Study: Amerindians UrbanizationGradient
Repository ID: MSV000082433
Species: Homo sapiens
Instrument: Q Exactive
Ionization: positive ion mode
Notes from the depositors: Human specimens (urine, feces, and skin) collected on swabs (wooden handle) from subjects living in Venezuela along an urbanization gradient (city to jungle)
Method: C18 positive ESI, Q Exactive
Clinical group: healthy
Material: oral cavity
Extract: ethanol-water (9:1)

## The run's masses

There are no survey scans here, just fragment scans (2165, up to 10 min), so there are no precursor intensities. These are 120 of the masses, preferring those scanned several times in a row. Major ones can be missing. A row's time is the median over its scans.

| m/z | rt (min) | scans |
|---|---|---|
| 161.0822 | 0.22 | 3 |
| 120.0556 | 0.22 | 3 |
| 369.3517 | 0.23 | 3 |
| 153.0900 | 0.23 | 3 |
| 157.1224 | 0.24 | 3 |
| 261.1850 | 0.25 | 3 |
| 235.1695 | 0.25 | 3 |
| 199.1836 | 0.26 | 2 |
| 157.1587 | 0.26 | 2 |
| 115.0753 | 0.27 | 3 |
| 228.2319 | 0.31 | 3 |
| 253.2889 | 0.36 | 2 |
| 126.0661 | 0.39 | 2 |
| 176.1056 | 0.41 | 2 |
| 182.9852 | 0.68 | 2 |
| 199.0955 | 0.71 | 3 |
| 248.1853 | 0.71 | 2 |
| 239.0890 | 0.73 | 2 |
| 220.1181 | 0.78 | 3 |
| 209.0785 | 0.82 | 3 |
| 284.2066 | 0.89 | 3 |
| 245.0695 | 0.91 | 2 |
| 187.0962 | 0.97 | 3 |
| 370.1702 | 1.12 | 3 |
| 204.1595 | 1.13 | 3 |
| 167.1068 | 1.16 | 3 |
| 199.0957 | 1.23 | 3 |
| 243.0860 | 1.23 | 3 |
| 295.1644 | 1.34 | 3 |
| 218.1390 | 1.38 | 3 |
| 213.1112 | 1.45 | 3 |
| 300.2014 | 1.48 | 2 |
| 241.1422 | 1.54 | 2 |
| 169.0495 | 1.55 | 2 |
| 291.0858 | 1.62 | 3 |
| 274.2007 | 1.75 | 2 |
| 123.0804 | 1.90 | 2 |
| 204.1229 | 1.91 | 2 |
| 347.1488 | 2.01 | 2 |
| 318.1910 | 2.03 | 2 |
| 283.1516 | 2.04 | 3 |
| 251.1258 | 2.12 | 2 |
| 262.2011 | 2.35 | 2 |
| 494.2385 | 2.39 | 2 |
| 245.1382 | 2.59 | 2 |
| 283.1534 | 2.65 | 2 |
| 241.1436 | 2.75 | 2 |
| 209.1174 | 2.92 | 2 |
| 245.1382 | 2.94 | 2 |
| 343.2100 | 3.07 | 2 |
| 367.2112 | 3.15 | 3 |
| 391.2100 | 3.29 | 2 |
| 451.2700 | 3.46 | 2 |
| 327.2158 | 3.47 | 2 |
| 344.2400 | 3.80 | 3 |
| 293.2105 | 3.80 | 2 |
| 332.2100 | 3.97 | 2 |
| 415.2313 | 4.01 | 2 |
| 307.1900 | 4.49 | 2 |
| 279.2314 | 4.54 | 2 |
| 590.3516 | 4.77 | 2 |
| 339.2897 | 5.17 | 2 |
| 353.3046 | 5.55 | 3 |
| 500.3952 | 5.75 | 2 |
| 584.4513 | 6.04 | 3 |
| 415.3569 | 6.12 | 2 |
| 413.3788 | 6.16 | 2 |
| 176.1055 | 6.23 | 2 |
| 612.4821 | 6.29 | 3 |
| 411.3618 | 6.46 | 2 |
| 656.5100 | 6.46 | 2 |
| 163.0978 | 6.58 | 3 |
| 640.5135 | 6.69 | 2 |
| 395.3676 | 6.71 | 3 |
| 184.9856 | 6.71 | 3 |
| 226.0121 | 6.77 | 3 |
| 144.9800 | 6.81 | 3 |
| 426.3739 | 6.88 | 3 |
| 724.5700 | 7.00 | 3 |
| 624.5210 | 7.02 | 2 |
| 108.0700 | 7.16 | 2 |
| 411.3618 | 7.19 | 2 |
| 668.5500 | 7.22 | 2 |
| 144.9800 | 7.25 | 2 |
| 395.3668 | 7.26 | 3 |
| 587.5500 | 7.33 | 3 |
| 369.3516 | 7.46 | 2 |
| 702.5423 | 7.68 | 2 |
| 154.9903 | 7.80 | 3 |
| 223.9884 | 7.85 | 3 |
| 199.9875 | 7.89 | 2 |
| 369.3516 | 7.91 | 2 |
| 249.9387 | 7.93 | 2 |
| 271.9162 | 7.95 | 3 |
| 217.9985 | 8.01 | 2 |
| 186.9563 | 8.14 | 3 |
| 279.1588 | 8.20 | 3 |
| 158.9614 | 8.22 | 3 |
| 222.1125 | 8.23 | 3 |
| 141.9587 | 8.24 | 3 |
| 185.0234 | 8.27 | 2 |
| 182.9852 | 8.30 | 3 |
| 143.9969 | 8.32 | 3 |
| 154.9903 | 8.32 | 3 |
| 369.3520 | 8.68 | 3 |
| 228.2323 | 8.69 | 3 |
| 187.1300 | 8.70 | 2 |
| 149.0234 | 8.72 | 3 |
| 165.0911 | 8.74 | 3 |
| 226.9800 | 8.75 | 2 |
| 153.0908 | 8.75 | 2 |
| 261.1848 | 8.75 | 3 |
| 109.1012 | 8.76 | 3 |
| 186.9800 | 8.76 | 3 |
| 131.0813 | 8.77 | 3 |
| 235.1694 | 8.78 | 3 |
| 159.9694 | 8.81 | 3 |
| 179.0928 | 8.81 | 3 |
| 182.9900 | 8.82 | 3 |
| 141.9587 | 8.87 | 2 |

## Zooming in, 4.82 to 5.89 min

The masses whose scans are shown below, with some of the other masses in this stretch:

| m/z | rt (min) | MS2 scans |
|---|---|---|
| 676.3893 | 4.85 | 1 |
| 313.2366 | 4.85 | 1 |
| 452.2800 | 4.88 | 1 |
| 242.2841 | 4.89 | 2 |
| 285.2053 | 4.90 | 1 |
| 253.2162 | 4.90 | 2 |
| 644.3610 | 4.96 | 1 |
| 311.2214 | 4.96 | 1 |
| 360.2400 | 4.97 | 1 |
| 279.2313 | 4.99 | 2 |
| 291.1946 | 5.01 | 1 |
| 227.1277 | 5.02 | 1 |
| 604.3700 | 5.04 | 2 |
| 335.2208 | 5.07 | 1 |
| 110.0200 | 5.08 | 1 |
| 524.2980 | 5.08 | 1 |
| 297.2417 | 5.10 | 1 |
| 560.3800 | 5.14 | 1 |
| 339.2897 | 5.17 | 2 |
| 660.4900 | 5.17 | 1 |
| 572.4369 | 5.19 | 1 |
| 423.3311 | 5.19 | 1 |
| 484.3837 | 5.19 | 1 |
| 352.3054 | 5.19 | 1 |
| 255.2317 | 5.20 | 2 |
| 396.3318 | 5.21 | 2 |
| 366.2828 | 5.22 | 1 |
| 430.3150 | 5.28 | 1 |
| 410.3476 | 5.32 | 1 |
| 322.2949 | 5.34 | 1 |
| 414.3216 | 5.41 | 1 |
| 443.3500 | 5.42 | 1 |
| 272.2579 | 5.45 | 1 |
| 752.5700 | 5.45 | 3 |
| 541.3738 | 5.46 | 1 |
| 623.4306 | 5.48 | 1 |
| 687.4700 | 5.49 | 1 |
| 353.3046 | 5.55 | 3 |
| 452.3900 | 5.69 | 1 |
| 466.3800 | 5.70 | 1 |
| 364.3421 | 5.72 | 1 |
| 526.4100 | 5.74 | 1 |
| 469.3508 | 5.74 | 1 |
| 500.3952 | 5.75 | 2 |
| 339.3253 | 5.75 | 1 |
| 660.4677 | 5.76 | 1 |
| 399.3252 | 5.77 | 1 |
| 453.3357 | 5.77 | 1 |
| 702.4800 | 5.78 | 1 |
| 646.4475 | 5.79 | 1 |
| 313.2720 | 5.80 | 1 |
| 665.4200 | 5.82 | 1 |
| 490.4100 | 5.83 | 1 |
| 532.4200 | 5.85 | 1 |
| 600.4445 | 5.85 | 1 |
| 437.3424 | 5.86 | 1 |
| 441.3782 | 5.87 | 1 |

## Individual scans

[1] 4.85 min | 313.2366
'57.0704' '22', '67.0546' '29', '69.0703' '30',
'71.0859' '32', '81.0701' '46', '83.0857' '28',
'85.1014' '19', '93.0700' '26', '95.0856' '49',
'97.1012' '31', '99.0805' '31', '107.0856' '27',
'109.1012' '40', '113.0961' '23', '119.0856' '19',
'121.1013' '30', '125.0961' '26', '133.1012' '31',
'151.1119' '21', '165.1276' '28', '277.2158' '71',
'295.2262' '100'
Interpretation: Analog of FA 18:3;O; mass difference +18.0106, +H2O. Ion formula C18H33O4+. Likely change: water added: a hydrated form, or a less dehydrated ion of the same compound. Treat the relationship as a lead only.
Annotated peaks: 295.2262: C18H31O3+ loss of H2O | 277.2158: C18H29O2+ loss of 2 H2O | 165.1276: C11H17O+ loss of C7H16O3 | 151.1119: C10H15O+ loss of C8H18O3 | 119.0856: C9H11+ | 113.0961: C7H13O+ | 109.1012: C8H13+ | 107.0856: C8H11+ | 99.0805: C6H11O+ | 97.1012: C7H13+ | 95.0856: C7H11+ | 93.0700: C7H9+ | 85.1014: C6H13+ | 83.0857: C6H11+ | 81.0701: C6H9+ | 71.0859: C5H11+ | 69.0703: C5H9+ | 67.0546: C5H7+ | 57.0704: C4H9+

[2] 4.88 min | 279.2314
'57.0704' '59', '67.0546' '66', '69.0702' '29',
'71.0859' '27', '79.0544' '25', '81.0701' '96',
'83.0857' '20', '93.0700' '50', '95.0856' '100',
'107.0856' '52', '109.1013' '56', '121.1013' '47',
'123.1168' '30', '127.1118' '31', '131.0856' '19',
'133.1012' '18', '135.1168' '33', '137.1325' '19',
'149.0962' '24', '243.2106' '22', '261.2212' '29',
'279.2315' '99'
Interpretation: The ion is C18H31O2+. (p = 1.00). Class: Fatty Acyls.
Annotated peaks: 279.2315: precursor | 261.2212: C18H29O+ loss of H2O | 243.2106: C18H27+ loss of 2 H2O | 149.0962: C10H13O+ loss of C8H18O | 137.1325: C10H17+ loss of C8H14O2 | 135.1168: C10H15+ loss of C8H16O2 | 131.0856: C10H11+ | 127.1118: C8H15O+ loss of C10H16O | 123.1168: C9H15+ loss of C9H16O2 | 109.1013: C8H13+ loss of C10H18O2 | 107.0856: C8H11+ loss of C10H20O2 | 95.0856: C7H11+ loss of C11H20O2 | 93.0700: C7H9+ loss of C11H22O2 | 83.0857: C6H11+ loss of C12H20O2 | 81.0701: C6H9+ loss of C12H22O2 | 79.0544: C6H7+ | 71.0859: C5H11+ | 69.0702: C5H9+ | 67.0546: C5H7+ | 57.0704: C4H9+

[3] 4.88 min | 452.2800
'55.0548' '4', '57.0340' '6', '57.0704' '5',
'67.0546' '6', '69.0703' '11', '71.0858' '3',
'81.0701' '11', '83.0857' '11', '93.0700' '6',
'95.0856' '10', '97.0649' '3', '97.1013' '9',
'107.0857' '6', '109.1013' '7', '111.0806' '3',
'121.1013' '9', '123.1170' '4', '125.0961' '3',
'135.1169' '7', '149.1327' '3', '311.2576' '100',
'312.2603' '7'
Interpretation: The ion is C21H43NO7P+. (p = 1.00). Class: Glycerophospholipids.
Annotated peaks: 311.2576: C19H35O3+ loss of C2H8NO4P | 135.1169: C10H15+ | 109.1013: C8H13+ | 107.0857: C8H11+ | 97.1013: C7H13+ | 95.0856: C7H11+ | 93.0700: C7H9+ | 83.0857: C6H11+ | 81.0701: C6H9+ | 69.0703: C5H9+ | 67.0546: C5H7+ | 57.0704: C4H9+ | 57.0340: C3H5O+

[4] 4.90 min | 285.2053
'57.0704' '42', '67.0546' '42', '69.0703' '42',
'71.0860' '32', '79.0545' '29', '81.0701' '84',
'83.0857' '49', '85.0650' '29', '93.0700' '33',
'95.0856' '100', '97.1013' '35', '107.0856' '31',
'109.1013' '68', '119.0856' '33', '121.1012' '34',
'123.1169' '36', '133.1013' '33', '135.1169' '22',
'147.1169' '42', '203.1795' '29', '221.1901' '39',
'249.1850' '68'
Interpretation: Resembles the [M+H]+ spectrum of Nephromopsic acid (CCCCCCCCCCCCCC1OC(=O)C(C)C1C(=O)O, m/z 327.2530); the precursor differs by -C3H6. Formula C16H28O4, [M+H]+. Suggests C3H6 fewer (shorter chain). The formula is firmer than the structure.
Annotated peaks: 249.1850: C16H25O2+ loss of 2 H2O | 221.1901: C15H25O+ loss of CH2O2 + H2O | 203.1795: C15H23+ | 147.1169: C11H15+ | 135.1169: C10H15+ loss of C6H14O4 | 123.1169: C9H15+ loss of C7H14O4 | 119.0856: C9H11+ | 109.1013: C8H13+ loss of C8H16O4 | 107.0856: C8H11+ loss of C8H18O4 | 97.1013: C7H13+ loss of C9H16O4 | 95.0856: C7H11+ loss of C9H18O4 | 93.0700: C7H9+ loss of C9H20O4 | 83.0857: C6H11+ | 81.0701: C6H9+ | 79.0545: C6H7+ | 71.0860: C5H11+ | 69.0703: C5H9+ | 67.0546: C5H7+ | 57.0704: C4H9+

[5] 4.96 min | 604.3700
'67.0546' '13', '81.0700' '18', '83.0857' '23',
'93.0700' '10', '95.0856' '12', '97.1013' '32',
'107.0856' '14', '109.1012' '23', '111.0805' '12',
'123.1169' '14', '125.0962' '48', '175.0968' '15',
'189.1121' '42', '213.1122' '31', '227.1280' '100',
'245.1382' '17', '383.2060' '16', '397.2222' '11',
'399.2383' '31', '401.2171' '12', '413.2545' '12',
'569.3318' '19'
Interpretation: Ion C30H54NO11+, likely [M+NH4]+ of C30H50O11; structure open. (p = 0.99). Class: Glycerolipids.
Annotated peaks: 569.3318: C30H49O10+ loss of H2O + NH3 | 413.2545: C22H37O7+ loss of C8H17NO4 | 401.2171: C20H33O8+ | 399.2383: C21H35O7+ | 397.2222: C21H33O7+ | 383.2060: C20H31O7+ | 245.1382: C12H21O5+ | 227.1280: C12H19O4+ | 213.1122: C11H17O4+ | 189.1121: C9H17O4+ | 175.0968: C8H15O4+ | 123.1169: C9H15+ | 111.0805: C7H11O+ | 109.1012: C8H13+ | 107.0856: C8H11+ | 97.1013: C7H13+ | 95.0856: C7H11+ | 93.0700: C7H9+ | 83.0857: C6H11+ | 81.0700: C6H9+ | 67.0546: C5H7+

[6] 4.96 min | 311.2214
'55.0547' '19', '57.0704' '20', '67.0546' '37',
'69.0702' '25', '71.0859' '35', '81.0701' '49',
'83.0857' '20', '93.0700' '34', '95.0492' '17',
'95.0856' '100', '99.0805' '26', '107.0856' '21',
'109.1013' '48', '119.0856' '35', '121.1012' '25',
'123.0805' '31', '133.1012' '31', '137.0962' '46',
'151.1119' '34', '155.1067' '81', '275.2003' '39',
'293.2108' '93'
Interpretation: The ion is C18H31O4+. (p = 1.00).
Annotated peaks: 293.2108: C18H29O3+ loss of H2O | 275.2003: C18H27O2+ loss of 2 H2O | 155.1067: C9H15O2+ loss of C9H16O2 | 151.1119: C10H15O+ loss of C8H16O3 | 137.0962: C9H13O+ loss of C9H18O3 | 119.0856: C9H11+ loss of C9H20O4 | 109.1013: C8H13+ | 107.0856: C8H11+ | 99.0805: C6H11O+ | 95.0856: C7H11+ | 95.0492: C6H7O+ | 93.0700: C7H9+ | 83.0857: C6H11+ | 81.0701: C6H9+ | 71.0859: C5H11+ | 69.0702: C5H9+ | 67.0546: C5H7+ | 57.0704: C4H9+ | 55.0547: C4H7+

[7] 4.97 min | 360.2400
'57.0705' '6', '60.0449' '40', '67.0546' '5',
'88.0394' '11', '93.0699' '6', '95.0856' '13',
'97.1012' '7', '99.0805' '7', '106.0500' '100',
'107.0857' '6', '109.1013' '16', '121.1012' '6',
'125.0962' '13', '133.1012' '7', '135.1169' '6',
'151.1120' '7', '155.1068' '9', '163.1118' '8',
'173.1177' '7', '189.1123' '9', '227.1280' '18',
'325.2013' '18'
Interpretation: Tentative composition C18H34NO6+. (p = 0.56).
Annotated peaks: 325.2013: C18H29O5+ loss of H2O + NH3 | 227.1280: C12H19O4+ loss of C6H15NO2 | 189.1123: C9H17O4+ loss of C9H17NO2 | 173.1177: C9H17O3+ loss of C9H17NO3 | 163.1118: C11H15O+ | 155.1068: C9H15O2+ | 151.1120: C10H15O+ | 135.1169: C10H15+ | 109.1013: C8H13+ | 107.0857: C8H11+ | 106.0500: C3H8NO3+ | 99.0805: C6H11O+ | 97.1012: C7H13+ | 95.0856: C7H11+ | 93.0699: C7H9+ | 88.0394: C3H6NO2+ | 67.0546: C5H7+ | 60.0449: C2H6NO+ | 57.0705: C4H9+

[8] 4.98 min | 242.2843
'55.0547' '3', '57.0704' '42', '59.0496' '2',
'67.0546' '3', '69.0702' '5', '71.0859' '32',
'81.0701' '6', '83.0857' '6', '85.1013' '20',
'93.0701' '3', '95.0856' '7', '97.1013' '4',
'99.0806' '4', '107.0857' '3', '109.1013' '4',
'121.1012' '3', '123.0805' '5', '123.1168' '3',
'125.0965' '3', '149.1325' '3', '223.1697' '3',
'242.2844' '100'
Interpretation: The ion is C16H36N+. (p = 1.00).
Annotated peaks: 242.2844: precursor | 97.1013: C7H13+ | 85.1013: C6H13+ loss of C10H23N | 83.0857: C6H11+ | 71.0859: C5H11+ loss of C11H25N | 69.0702: C5H9+ | 57.0704: C4H9+ loss of C12H27N | 55.0547: C4H7+

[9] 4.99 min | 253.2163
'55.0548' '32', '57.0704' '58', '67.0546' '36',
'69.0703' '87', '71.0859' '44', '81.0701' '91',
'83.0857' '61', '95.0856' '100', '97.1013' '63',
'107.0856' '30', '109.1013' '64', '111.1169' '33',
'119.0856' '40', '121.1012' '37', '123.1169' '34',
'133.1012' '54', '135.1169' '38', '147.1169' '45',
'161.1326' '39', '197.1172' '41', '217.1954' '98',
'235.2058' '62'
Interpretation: The ion is C16H29O2+. (p = 1.00). Class: Fatty Acyls.
Annotated peaks: 235.2058: C16H27O+ loss of H2O | 217.1954: C16H25+ loss of 2 H2O | 135.1169: C10H15+ loss of C6H14O2 | 123.1169: C9H15+ loss of C7H14O2 | 119.0856: C9H11+ | 111.1169: C8H15+ loss of C8H14O2 | 109.1013: C8H13+ loss of C8H16O2 | 107.0856: C8H11+ loss of C8H18O2 | 97.1013: C7H13+ loss of C9H16O2 | 95.0856: C7H11+ loss of C9H18O2 | 83.0857: C6H11+ loss of C10H18O2 | 81.0701: C6H9+ loss of C10H20O2 | 71.0859: C5H11+ loss of C11H18O2 | 69.0703: C5H9+ loss of C11H20O2 | 67.0546: C5H7+ loss of C11H22O2 | 57.0704: C4H9+ loss of C12H20O2 | 55.0548: C4H7+ loss of C12H22O2

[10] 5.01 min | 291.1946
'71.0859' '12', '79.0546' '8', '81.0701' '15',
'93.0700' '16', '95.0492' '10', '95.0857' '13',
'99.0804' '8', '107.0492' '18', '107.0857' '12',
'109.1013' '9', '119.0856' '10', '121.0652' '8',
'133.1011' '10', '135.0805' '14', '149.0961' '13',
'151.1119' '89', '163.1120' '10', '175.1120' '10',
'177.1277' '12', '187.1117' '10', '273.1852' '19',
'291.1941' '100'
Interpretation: The ion is C18H27O3+. (p = 1.00).
Annotated peaks: 291.1941: precursor | 273.1852: C18H25O2+ loss of H2O | 187.1117: C13H15O+ loss of C5H12O2 | 177.1277: C12H17O+ loss of C6H10O2 | 175.1120: C12H15O+ loss of C6H12O2 | 163.1120: C11H15O+ loss of C7H12O2 | 151.1119: C10H15O+ loss of C8H12O2 | 149.0961: C10H13O+ loss of C8H14O2 | 121.0652: C8H9O+ loss of C10H18O2 | 119.0856: C9H11+ loss of C9H16O3 | 109.1013: C8H13+ loss of C10H14O3 | 107.0857: C8H11+ loss of C10H16O3 | 107.0492: C7H7O+ loss of C11H20O2 | 99.0804: C6H11O+ loss of C12H16O2 | 95.0857: C7H11+ loss of C11H16O3 | 95.0492: C6H7O+ loss of C12H20O2 | 93.0700: C7H9+ loss of C11H18O3 | 81.0701: C6H9+ | 79.0546: C6H7+ | 71.0859: C5H11+

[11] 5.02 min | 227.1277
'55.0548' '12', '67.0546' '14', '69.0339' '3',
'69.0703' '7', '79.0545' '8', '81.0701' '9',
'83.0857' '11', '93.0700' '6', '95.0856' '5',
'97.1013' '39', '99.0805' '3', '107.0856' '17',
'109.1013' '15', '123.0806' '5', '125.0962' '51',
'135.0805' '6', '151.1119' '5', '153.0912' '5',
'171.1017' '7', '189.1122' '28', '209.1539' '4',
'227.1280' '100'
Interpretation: The ion is C12H19O4+. Possibly formed in the source. (p = 1.00).
Annotated peaks: 227.1280: precursor | 189.1122: C9H17O4+ loss of C3H2 | 171.1017: C9H15O3+ loss of C3H4O | 153.0912: C9H13O2+ loss of C3H6O2 | 151.1119: C10H15O+ loss of C2H4O3 | 109.1013: C8H13+ loss of C4H6O4 | 107.0856: C8H11+ loss of C4H8O4 | 99.0805: C6H11O+ loss of C6H8O3 | 97.1013: C7H13+ loss of C5H6O4 | 95.0856: C7H11+ loss of C5H8O4 | 93.0700: C7H9+ loss of C5H10O4 | 83.0857: C6H11+ loss of C6H8O4 | 81.0701: C6H9+ loss of C6H10O4 | 79.0545: C6H7+ loss of C6H12O4 | 69.0703: C5H9+ loss of C7H10O4 | 69.0339: C4H5O+ loss of C8H14O3 | 67.0546: C5H7+ loss of C7H12O4 | 55.0548: C4H7+ loss of C8H12O4

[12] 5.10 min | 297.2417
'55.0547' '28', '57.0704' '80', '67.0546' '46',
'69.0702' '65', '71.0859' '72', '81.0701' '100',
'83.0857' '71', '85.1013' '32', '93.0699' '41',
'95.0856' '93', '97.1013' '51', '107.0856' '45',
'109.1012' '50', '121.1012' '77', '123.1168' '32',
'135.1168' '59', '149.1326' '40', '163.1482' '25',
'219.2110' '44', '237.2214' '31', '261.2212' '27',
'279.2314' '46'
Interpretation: The ion is C18H33O3+. (p = 1.00).
Annotated peaks: 279.2314: C18H31O2+ loss of H2O | 261.2212: C18H29O+ loss of 2 H2O | 237.2214: C16H29O+ loss of C2H4O2 | 219.2110: C16H27+ loss of C2H6O3 | 163.1482: C12H19+ loss of C6H14O3 | 149.1326: C11H17+ loss of C7H16O3 | 135.1168: C10H15+ loss of C8H18O3 | 123.1168: C9H15+ loss of C9H18O3 | 109.1012: C8H13+ loss of C10H20O3 | 107.0856: C8H11+ loss of C10H22O3 | 97.1013: C7H13+ | 95.0856: C7H11+ | 93.0699: C7H9+ | 85.1013: C6H13+ | 83.0857: C6H11+ | 81.0701: C6H9+ | 71.0859: C5H11+ | 69.0702: C5H9+ | 67.0546: C5H7+ | 57.0704: C4H9+ | 55.0547: C4H7+

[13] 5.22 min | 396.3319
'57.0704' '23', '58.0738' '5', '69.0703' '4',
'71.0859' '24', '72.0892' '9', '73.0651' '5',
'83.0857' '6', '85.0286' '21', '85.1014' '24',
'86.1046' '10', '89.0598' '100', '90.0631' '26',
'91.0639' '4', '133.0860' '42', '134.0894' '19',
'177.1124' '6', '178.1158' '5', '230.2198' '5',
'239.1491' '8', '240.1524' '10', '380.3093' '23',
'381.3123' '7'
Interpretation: Ion C20H46NO6+, likely [M+NH4]+ of C20H42O6; structure open. (p = 0.94). Class: Organooxygen compounds.
Annotated peaks: 239.1491: C10H23O6+ loss of C10H23N | 177.1124: C8H17O4+ | 89.0598: C4H9O2+ | 85.1014: C6H13+ | 85.0286: C4H5O2+ | 83.0857: C6H11+ | 73.0651: C4H9O+ | 71.0859: C5H11+ | 69.0703: C5H9+ | 57.0704: C4H9+
Chance of each structure for C20H42O6 [M+NH4]+: 2-[2-[2-[2-(2-decoxyethoxy)ethoxy]ethoxy]ethoxy]ethanol, CCCCCCCCCCOCCOCCOCCOCCOCCO, p=52% | CCCCC(C)CCCCOCCOCCOCCOCCOCCO, p=6% | CCCCCCC(C)CCOCCOCCOCCOCCOCCO, p=5% | CC(C)CCCCCCCOCCOCCOCCOCCOCCO, p=4% | CCCCCC(C)CCCOCCOCCOCCOCCOCCO, p=4% | not listed, p=29%

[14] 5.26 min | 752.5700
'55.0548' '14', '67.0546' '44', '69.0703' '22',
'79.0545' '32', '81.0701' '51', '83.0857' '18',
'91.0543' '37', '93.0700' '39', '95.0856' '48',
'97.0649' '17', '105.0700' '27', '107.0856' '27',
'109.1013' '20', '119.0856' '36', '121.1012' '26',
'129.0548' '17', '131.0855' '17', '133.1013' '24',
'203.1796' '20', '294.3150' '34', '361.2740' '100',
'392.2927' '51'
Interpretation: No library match. Ranked ion formulas (unconfirmed): C43H78NO9+, score 0.22. Low-mass fragments fit 131.0855 C10H11+, 129.0548 C6H9O3+, 119.0856 C9H11+, 109.1013 C8H13+, 107.0856 C8H11+, 105.0700 C8H9+, 97.0649 C6H9O+, 95.0856 C7H11+, 93.0700 C7H9+, 91.0543 C7H7+, 83.0857 C6H11+, 81.0701 C6H9+, 79.0545 C6H7+, 69.0703 C5H9+, 67.0546 C5H7+, 55.0548 C4H7+. Commonly read as 91.0543 (benzyl or tropylium), though other structures fit.

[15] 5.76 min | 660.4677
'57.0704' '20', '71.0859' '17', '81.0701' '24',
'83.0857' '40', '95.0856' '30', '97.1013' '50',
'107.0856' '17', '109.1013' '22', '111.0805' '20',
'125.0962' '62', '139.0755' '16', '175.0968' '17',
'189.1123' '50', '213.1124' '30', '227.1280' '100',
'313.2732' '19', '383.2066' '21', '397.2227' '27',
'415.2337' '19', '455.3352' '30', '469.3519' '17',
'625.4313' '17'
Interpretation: Ion C35H66NO10+, likely [M+NH4]+ of C35H62O10; structure open. (p = 0.95).
Annotated peaks: 625.4313: C35H61O9+ loss of H2O + NH3 | 469.3519: C27H49O6+ loss of C8H17NO4 | 455.3352: C26H47O6+ | 415.2337: C21H35O8+ | 313.2732: C19H37O3+ | 227.1280: C12H19O4+ | 213.1124: C11H17O4+ | 189.1123: C9H17O4+ | 175.0968: C8H15O4+ | 139.0755: C8H11O2+ | 111.0805: C7H11O+ | 109.1013: C8H13+ | 107.0856: C8H11+ | 97.1013: C7H13+ | 95.0856: C7H11+ | 83.0857: C6H11+ | 81.0701: C6H9+ | 71.0859: C5H11+ | 57.0704: C4H9+

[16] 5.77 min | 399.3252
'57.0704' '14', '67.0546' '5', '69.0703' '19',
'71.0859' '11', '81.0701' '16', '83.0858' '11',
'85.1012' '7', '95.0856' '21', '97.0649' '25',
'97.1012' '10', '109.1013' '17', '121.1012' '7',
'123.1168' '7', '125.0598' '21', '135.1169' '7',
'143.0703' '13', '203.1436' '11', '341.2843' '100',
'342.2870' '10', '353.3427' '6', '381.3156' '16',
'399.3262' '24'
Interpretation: The ion is C27H43O2+. (p = 1.00).
Annotated peaks: 399.3262: precursor | 381.3156: C27H41O+ loss of H2O | 341.2843: C24H37O+ loss of C3H6O | 203.1436: C14H19O+ loss of C13H24O | 135.1169: C10H15+ | 125.0598: C7H9O2+ | 123.1168: C9H15+ | 109.1013: C8H13+ | 97.1012: C7H13+ | 97.0649: C6H9O+ | 95.0856: C7H11+ | 85.1012: C6H13+ | 83.0858: C6H11+ | 81.0701: C6H9+ | 71.0859: C5H11+ | 69.0703: C5H9+ | 67.0546: C5H7+ | 57.0704: C4H9+

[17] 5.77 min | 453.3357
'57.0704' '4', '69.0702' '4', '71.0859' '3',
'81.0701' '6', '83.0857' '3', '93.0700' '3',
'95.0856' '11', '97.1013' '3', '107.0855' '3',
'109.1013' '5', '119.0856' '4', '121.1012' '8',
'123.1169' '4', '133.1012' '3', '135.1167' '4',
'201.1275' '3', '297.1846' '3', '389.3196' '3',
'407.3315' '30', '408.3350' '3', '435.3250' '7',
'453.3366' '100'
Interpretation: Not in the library, but it fragments like Ursolic acid (CC1CCC2(C(=O)O)CCC3(C)C(=CCC4C5(C)CCC(O)C(C)(C)C5CCC43C)C2C1C) offset by -4.0313 = -H4. So [M+H]+ of C30H44O3. The link is tentative.
Annotated peaks: 453.3366: precursor | 435.3250: C30H43O2+ loss of H2O | 407.3315: C29H43O+ loss of CH2O2 | 389.3196: C29H41+ loss of CH2O2 + H2O | 135.1167: C10H15+ | 123.1169: C9H15+ | 119.0856: C9H11+ | 109.1013: C8H13+ | 107.0855: C8H11+ | 97.1013: C7H13+ | 95.0856: C7H11+ | 93.0700: C7H9+ | 83.0857: C6H11+ | 81.0701: C6H9+ | 69.0702: C5H9+ | 57.0704: C4H9+

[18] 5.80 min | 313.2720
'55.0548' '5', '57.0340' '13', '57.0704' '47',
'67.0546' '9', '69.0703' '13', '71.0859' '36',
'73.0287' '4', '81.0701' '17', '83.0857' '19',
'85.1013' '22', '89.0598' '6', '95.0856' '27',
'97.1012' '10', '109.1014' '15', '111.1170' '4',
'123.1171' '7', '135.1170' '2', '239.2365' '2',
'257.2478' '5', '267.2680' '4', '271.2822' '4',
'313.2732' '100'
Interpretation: The ion is C19H37O3+. (p = 1.00). Class: Glycerolipids.
Annotated peaks: 313.2732: precursor | 267.2680: C18H35O+ loss of CH2O2 | 257.2478: C16H33O2+ loss of C3H4O | 135.1170: C10H15+ | 123.1171: C9H15+ loss of C10H22O3 | 111.1170: C8H15+ | 109.1014: C8H13+ | 97.1012: C7H13+ | 95.0856: C7H11+ | 85.1013: C6H13+ | 83.0857: C6H11+ | 81.0701: C6H9+ | 73.0287: C3H5O2+ | 71.0859: C5H11+ | 69.0703: C5H9+ | 67.0546: C5H7+ | 57.0704: C4H9+ | 57.0340: C3H5O+ | 55.0548: C4H7+

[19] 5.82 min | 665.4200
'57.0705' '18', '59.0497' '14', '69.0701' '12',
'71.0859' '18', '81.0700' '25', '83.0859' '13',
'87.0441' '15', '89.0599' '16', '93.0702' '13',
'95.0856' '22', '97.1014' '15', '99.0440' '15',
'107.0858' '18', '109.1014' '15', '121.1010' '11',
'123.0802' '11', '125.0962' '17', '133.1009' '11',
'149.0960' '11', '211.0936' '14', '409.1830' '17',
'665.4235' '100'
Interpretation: Tentative composition C35H62NaO10+.
Annotated peaks: 665.4235: precursor | 409.1830: C19H30NaO8+ | 211.0936: C9H16NaO4+ | 149.0960: C10H13O+ | 109.1014: C8H13+ | 107.0858: C8H11+ | 99.0440: C5H7O2+ | 97.1014: C7H13+ | 95.0856: C7H11+ | 93.0702: C7H9+ | 87.0441: C4H7O2+ | 83.0859: C6H11+ | 81.0700: C6H9+ | 71.0859: C5H11+ | 69.0701: C5H9+ | 59.0497: C3H7O+ | 57.0705: C4H9+

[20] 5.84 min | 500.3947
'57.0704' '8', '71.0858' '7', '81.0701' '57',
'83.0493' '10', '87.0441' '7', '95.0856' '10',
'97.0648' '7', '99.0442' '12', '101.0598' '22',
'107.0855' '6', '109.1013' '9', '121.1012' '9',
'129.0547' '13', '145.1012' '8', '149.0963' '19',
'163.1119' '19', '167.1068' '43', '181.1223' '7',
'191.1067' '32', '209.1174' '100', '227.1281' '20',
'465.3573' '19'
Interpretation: The ion is C28H54NO6+. (p = 1.00).
Annotated peaks: 465.3573: C28H49O5+ loss of H2O + NH3 | 227.1281: C12H19O4+ | 209.1174: C12H17O3+ | 191.1067: C12H15O2+ | 181.1223: C11H17O2+ | 167.1068: C10H15O2+ | 163.1119: C11H15O+ | 149.0963: C10H13O+ | 145.1012: C11H13+ | 129.0547: C6H9O3+ | 109.1013: C8H13+ | 107.0855: C8H11+ | 101.0598: C5H9O2+ | 99.0442: C5H7O2+ | 97.0648: C6H9O+ | 95.0856: C7H11+ | 87.0441: C4H7O2+ | 83.0493: C5H7O+ | 81.0701: C6H9+ | 71.0858: C5H11+ | 57.0704: C4H9+

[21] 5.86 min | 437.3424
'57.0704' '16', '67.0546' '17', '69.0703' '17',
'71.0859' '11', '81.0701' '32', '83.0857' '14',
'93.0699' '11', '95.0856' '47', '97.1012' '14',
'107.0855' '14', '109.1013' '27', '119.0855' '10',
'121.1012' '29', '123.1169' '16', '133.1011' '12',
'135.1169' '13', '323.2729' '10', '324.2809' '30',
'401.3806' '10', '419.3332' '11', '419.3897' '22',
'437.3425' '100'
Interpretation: The ion is C30H45O2+. (p = 0.95).
Annotated peaks: 437.3425: precursor | 419.3332: C30H43O+ loss of H2O | 324.2809: C24H36+• | 323.2729: C24H35+ loss of C6H10O2 | 135.1169: C10H15+ | 123.1169: C9H15+ | 119.0855: C9H11+ | 109.1013: C8H13+ | 107.0855: C8H11+ | 97.1012: C7H13+ | 95.0856: C7H11+ | 93.0699: C7H9+ | 83.0857: C6H11+ | 81.0701: C6H9+ | 71.0859: C5H11+ | 69.0703: C5H9+ | 67.0546: C5H7+ | 57.0704: C4H9+

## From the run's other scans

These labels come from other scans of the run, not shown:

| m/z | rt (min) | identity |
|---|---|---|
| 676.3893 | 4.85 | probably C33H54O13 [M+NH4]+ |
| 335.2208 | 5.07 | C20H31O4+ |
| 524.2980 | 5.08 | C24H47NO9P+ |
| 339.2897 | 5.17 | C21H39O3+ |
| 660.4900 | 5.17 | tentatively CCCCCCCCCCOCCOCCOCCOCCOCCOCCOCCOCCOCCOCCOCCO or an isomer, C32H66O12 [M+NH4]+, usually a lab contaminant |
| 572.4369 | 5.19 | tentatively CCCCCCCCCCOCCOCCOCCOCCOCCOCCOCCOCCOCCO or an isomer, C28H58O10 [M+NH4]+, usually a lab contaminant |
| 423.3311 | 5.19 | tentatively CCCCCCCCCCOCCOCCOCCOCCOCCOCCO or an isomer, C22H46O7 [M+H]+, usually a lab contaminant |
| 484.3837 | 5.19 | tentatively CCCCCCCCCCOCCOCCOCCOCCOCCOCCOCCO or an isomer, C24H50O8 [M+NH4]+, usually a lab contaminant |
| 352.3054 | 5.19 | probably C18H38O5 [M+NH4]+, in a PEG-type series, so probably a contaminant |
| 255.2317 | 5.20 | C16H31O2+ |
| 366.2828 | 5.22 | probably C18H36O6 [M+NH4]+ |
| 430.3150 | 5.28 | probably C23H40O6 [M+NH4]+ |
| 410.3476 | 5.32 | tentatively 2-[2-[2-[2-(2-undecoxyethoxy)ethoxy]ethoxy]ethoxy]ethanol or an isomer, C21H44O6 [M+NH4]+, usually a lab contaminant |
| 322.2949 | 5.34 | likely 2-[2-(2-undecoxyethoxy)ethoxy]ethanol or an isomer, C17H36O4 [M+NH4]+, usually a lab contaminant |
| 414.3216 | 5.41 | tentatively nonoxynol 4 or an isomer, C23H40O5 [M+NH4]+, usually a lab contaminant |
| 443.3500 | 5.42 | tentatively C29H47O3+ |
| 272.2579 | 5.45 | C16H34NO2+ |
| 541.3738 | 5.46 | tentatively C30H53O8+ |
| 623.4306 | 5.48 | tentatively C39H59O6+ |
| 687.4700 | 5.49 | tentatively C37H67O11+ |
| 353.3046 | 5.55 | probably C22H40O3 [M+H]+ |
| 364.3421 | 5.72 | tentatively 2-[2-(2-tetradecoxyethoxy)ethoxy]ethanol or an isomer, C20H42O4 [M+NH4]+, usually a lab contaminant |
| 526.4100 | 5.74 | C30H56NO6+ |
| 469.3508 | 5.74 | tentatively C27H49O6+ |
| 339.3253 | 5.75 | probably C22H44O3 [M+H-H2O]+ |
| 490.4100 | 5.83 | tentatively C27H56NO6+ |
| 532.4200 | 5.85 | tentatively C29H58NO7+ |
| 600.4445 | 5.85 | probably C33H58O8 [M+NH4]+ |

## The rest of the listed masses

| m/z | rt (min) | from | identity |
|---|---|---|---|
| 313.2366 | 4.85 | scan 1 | C18H33O4+ |
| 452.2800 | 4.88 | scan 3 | C21H43NO7P+ |
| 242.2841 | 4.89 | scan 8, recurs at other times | C16H36N+ (perhaps background, or a peak's tail) |
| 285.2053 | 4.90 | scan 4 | probably C16H28O4 [M+H]+ |
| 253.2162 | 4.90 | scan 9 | C16H29O2+ |
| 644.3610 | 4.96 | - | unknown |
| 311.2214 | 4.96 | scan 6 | C18H31O4+ |
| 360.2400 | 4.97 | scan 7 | tentatively C18H34NO6+ |
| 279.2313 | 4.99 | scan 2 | C18H31O2+ |
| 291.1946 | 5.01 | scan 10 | C18H27O3+ |
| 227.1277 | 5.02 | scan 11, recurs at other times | C12H19O4+ (perhaps background, or a peak's tail) |
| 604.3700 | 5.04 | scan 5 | probably C30H50O11 [M+NH4]+ |
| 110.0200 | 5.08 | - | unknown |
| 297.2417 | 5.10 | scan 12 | C18H33O3+ |
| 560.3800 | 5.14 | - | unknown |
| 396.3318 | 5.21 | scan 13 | probably C20H42O6 [M+NH4]+, in a PEG-type series, so probably a contaminant |
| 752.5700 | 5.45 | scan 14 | unknown |
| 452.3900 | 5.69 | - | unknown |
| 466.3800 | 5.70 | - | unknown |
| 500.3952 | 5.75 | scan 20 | C28H54NO6+ |
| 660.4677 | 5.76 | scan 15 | probably C35H62O10 [M+NH4]+ |
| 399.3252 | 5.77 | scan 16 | C27H43O2+ |
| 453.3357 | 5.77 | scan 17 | probably C30H44O3 [M+H]+ |
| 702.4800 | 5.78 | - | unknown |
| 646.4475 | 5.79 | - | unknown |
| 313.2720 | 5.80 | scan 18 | C19H37O3+ |
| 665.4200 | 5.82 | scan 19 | tentatively C35H62NaO10+ |
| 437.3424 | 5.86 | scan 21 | C30H45O2+ |
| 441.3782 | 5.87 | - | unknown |